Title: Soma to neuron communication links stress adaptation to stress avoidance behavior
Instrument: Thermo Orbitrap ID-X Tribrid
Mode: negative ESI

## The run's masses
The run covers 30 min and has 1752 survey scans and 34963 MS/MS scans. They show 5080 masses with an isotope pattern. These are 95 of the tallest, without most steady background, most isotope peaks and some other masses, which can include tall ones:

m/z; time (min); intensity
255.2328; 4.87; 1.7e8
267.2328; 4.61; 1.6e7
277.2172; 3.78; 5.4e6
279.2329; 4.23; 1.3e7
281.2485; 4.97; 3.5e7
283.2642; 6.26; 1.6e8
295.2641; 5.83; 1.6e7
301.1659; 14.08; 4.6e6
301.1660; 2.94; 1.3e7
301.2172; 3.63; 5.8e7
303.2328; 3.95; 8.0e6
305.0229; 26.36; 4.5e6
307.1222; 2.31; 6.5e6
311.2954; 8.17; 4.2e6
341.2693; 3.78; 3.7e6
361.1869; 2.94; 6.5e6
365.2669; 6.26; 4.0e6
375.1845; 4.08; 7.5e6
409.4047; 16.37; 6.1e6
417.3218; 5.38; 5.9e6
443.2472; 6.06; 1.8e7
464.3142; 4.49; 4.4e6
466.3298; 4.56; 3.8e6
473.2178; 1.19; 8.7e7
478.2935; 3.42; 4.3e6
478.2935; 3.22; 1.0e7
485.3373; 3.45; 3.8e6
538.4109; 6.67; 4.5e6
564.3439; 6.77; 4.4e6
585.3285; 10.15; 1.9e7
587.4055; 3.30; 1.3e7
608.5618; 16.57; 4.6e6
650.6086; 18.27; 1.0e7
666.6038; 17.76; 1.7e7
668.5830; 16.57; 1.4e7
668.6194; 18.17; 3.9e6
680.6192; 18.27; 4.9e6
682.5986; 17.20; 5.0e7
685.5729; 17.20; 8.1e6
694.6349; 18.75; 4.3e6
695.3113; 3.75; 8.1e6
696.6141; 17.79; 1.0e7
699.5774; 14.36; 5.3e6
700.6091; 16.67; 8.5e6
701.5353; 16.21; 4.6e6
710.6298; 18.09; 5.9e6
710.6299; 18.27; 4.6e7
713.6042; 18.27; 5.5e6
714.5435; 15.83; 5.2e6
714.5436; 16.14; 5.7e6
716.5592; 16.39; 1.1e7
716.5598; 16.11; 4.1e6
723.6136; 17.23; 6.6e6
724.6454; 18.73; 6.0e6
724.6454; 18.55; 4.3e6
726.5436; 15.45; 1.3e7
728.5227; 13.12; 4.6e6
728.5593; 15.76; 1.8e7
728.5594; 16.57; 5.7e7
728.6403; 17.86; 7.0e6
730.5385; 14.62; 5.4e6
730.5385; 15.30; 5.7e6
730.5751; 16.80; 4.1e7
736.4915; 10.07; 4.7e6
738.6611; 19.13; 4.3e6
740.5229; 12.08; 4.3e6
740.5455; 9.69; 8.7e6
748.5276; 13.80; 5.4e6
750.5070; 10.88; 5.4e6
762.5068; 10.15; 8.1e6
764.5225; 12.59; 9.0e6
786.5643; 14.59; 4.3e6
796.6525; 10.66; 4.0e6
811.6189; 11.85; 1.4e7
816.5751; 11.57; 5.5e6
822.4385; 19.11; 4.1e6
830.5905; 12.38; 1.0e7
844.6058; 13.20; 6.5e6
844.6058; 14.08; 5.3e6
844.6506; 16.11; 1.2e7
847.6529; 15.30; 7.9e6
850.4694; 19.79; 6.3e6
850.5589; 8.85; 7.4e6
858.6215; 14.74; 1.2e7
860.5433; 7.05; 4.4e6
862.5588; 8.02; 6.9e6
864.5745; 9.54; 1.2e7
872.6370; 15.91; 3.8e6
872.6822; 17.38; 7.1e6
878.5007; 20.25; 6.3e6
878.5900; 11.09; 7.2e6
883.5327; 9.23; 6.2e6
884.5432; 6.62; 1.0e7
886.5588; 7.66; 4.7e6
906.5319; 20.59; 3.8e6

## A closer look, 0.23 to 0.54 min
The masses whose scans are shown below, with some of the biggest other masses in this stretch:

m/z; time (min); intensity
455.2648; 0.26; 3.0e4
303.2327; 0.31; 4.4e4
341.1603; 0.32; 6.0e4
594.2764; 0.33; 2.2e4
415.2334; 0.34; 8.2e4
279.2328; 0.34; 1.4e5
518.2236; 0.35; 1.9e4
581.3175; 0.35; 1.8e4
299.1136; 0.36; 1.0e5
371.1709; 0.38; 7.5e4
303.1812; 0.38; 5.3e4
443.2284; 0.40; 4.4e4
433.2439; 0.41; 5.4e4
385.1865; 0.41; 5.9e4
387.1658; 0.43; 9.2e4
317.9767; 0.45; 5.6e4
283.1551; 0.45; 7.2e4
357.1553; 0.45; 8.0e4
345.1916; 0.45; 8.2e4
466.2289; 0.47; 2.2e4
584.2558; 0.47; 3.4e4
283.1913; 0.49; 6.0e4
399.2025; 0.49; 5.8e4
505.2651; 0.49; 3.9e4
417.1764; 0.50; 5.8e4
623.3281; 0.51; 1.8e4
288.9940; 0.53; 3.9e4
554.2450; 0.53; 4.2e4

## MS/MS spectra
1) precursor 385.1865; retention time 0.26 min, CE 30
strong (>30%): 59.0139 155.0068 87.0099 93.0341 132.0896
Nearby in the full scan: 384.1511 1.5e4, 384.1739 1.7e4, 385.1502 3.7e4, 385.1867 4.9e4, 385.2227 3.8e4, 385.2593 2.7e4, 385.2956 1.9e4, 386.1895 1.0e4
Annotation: The ion is C19H29O8-. This scan alone may not settle the call. The spectrum may be mixed.

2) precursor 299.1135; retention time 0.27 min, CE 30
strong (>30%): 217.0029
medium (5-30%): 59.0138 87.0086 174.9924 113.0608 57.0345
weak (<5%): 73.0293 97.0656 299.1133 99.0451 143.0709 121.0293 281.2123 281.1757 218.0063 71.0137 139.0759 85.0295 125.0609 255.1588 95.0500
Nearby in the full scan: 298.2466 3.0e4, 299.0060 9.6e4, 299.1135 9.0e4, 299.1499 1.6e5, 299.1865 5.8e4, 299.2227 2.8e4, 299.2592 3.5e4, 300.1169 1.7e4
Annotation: Best ion formula, uncertain: C14H19O7-. This ion alone may not settle the call. Some main peaks are unassigned, so the spectrum may be mixed. The spectrum may be mixed.

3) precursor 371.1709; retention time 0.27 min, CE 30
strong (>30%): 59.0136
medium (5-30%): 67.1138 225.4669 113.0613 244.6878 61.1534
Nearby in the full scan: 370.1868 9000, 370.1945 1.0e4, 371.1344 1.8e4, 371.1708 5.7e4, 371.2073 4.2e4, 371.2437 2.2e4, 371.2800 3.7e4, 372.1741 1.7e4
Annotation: The ion is C18H27O8-. This scan alone may not settle the call. (p = 0.97) The spectrum may be mixed.
Peak formulas, by exact mass: m/z 113.0613 C6H9O2- | m/z 59.0136 C2H3O2-

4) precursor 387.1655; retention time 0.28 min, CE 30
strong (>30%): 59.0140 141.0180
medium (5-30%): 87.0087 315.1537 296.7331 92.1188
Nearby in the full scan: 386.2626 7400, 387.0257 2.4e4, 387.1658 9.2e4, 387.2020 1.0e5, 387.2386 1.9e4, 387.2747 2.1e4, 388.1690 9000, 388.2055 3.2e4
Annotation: The ion is C18H27O9-. This scan alone may not settle the call. (p = 0.90) The spectrum may be mixed.
Peak formulas, by exact mass: m/z 87.0087 C3H3O3- | m/z 59.0140 C2H3O2-

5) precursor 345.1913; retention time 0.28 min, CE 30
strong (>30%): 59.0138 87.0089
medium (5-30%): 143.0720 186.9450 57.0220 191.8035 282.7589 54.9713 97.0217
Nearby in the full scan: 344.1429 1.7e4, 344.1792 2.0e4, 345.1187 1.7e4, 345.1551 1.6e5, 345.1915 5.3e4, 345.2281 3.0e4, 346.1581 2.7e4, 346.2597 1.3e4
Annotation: Best ion formula, uncertain: C17H29O7-. (p = 0.65) The spectrum may be mixed.
Peak formulas, by exact mass: m/z 143.0720 C7H11O3- | m/z 87.0089 C3H3O3- | m/z 59.0138 C2H3O2-

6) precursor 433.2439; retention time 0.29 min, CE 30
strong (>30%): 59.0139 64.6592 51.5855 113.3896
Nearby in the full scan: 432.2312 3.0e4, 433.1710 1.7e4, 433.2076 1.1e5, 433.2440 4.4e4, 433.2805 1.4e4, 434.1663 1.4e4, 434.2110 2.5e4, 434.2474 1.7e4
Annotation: Best ion formula, uncertain: C21H37O9-. This scan alone may not settle the call. Some main peaks are unassigned, so the spectrum may be mixed. The spectrum may be mixed.

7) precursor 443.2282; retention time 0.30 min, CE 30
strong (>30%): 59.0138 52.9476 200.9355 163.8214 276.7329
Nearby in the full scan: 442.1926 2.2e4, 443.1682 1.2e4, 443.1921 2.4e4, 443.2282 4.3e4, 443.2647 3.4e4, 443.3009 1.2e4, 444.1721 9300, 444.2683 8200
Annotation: Best ion formula, uncertain: C22H35O9-. This ion alone may not settle the call. Some main peaks are unassigned, so the spectrum may be mixed. The spectrum may be mixed.

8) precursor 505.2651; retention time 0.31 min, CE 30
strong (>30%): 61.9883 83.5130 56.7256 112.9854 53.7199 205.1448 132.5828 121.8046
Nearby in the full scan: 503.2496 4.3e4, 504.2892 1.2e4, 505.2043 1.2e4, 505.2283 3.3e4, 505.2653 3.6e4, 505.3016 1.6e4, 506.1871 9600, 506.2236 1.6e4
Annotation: Best ion formula, uncertain: C24H41O11-. This ion alone may not settle the call. Some main peaks are unassigned, so the spectrum may be mixed. The spectrum may be mixed.

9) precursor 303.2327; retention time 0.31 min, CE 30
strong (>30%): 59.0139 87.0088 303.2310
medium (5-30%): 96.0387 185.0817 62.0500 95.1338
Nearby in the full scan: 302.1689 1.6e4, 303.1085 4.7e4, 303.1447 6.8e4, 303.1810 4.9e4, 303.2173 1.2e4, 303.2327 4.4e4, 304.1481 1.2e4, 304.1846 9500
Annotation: Best ion formula, uncertain: C20H31O2-. Some main peaks are unassigned, so the spectrum may be mixed. The spectrum may be mixed.

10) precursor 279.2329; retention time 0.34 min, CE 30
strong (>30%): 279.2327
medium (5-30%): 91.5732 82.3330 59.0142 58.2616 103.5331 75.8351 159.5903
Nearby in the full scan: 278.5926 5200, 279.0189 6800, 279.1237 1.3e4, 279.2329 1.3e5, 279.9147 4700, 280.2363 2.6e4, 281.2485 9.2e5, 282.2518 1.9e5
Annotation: The ion is C18H31O2-. This scan alone may not settle the call.

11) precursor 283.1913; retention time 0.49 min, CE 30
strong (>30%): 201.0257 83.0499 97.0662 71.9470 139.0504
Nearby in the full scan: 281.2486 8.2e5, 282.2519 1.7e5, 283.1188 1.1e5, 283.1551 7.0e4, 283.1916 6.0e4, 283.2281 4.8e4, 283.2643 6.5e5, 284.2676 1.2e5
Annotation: Best ion formula, uncertain: C16H27O4-. The spectrum may be mixed.

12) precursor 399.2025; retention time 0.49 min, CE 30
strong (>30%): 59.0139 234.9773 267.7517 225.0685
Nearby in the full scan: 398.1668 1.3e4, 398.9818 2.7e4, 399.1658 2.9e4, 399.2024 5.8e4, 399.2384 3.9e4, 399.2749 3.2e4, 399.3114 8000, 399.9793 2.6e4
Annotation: The ion is C20H31O8-. This scan alone may not settle the call. Some main peaks are unassigned, so the spectrum may be mixed. The spectrum may be mixed.

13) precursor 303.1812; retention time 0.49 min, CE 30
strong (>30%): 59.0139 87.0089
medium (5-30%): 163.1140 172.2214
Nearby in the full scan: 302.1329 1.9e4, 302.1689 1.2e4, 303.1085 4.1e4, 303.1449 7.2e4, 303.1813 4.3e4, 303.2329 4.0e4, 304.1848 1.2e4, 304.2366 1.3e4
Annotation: Best ion formula, uncertain: C15H27O6-. (p = 0.85) The spectrum may be mixed.
Peak formulas, by exact mass: m/z 87.0089 C3H3O3- | m/z 59.0139 C2H3O2-

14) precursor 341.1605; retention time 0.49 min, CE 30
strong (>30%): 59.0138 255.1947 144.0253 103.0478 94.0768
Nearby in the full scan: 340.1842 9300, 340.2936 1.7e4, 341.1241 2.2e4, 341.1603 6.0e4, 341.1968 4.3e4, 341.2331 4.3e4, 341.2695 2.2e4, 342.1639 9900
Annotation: Best ion formula, uncertain: C17H25O7-. This scan alone may not settle the call. The spectrum may be mixed.

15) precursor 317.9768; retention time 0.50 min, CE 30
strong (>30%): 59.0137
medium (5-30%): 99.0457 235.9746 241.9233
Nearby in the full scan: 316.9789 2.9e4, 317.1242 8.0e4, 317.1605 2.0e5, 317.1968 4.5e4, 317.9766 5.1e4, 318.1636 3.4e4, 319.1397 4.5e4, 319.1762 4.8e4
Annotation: Reads as salt cluster ion (C6H11NO8PNaK-). This scan alone may not settle the call. (p = 0.81) The spectrum may be mixed.

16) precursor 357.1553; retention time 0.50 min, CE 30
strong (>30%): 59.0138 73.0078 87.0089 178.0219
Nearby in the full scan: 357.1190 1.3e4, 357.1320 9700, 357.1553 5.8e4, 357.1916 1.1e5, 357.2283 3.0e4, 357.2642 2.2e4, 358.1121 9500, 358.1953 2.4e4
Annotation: Best ion formula, uncertain: C17H25O8-. (p = 0.53) The spectrum may be mixed.
Peak formulas, by exact mass: m/z 87.0089 C3H3O3- | m/z 59.0138 C2H3O2-

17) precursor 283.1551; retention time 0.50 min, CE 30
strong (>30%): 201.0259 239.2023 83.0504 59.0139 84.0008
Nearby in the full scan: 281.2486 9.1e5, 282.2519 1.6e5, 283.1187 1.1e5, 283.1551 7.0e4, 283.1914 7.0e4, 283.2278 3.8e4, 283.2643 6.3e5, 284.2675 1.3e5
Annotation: Best ion formula, uncertain: C15H23O5-. This scan alone may not settle the call. The spectrum may be mixed.

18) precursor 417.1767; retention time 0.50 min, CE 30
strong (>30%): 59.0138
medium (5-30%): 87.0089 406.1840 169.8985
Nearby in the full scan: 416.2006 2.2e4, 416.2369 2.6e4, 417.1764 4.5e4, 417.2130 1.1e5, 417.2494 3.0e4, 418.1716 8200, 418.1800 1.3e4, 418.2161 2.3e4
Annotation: The ion is C19H29O10-. This scan alone may not settle the call. (p = 0.97) The spectrum may be mixed.
Peak formulas, by exact mass: m/z 87.0089 C3H3O3- | m/z 59.0138 C2H3O2-

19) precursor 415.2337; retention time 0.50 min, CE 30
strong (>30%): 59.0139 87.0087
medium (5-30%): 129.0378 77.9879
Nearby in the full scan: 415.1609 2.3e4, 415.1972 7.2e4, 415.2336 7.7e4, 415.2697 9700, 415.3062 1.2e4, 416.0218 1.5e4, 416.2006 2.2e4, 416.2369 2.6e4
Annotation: The ion is C21H35O8-. This scan alone may not settle the call. (p = 0.96) The spectrum may be mixed.
Peak formulas, by exact mass: m/z 87.0087 C3H3O3- | m/z 59.0139 C2H3O2-

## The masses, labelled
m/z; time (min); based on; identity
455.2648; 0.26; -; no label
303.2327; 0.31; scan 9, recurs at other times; tentatively C20H31O2- (the spectrum may be mixed) (perhaps background, or a peak's tail)
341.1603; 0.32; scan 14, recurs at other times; tentatively C17H25O7- (the spectrum may be mixed) (perhaps background, or a peak's tail)
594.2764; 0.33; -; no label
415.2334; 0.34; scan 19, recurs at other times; probably C21H35O8- (the spectrum may be mixed) (perhaps background, or a peak's tail)
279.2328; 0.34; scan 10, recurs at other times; probably C18H31O2- (perhaps background, or a peak's tail)
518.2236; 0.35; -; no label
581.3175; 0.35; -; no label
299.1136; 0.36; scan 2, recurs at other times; tentatively C14H19O7- (the spectrum may be mixed) (perhaps background, or a peak's tail)
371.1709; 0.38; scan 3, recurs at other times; probably C18H27O8- (the spectrum may be mixed) (perhaps background, or a peak's tail)
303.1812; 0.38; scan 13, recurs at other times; tentatively C15H27O6- (the spectrum may be mixed) (perhaps background, or a peak's tail)
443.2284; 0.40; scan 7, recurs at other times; tentatively C22H35O9- (the spectrum may be mixed) (perhaps background, or a peak's tail)
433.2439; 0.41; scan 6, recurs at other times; tentatively C21H37O9- (the spectrum may be mixed) (perhaps background, or a peak's tail)
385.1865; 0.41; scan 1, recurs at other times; probably C19H29O8- (the spectrum may be mixed) (perhaps background, or a peak's tail)
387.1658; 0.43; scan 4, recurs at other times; probably C18H27O9- (the spectrum may be mixed) (perhaps background, or a peak's tail)
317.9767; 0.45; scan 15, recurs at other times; probably a salt cluster ion (perhaps background, or a peak's tail)
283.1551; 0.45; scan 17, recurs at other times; tentatively C15H23O5- (the spectrum may be mixed) (perhaps background, or a peak's tail)
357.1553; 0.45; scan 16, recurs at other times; tentatively C17H25O8- (the spectrum may be mixed) (perhaps background, or a peak's tail)
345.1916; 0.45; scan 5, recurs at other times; tentatively C17H29O7- (the spectrum may be mixed) (perhaps background, or a peak's tail)
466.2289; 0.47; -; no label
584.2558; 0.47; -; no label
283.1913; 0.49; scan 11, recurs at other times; tentatively C16H27O4- (the spectrum may be mixed) (perhaps background, or a peak's tail)
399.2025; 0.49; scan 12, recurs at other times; probably C20H31O8- (the spectrum may be mixed) (perhaps background, or a peak's tail)
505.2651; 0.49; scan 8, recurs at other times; tentatively C24H41O11- (the spectrum may be mixed) (perhaps background, or a peak's tail)
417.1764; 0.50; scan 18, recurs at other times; probably C19H29O10- (the spectrum may be mixed) (perhaps background, or a peak's tail)
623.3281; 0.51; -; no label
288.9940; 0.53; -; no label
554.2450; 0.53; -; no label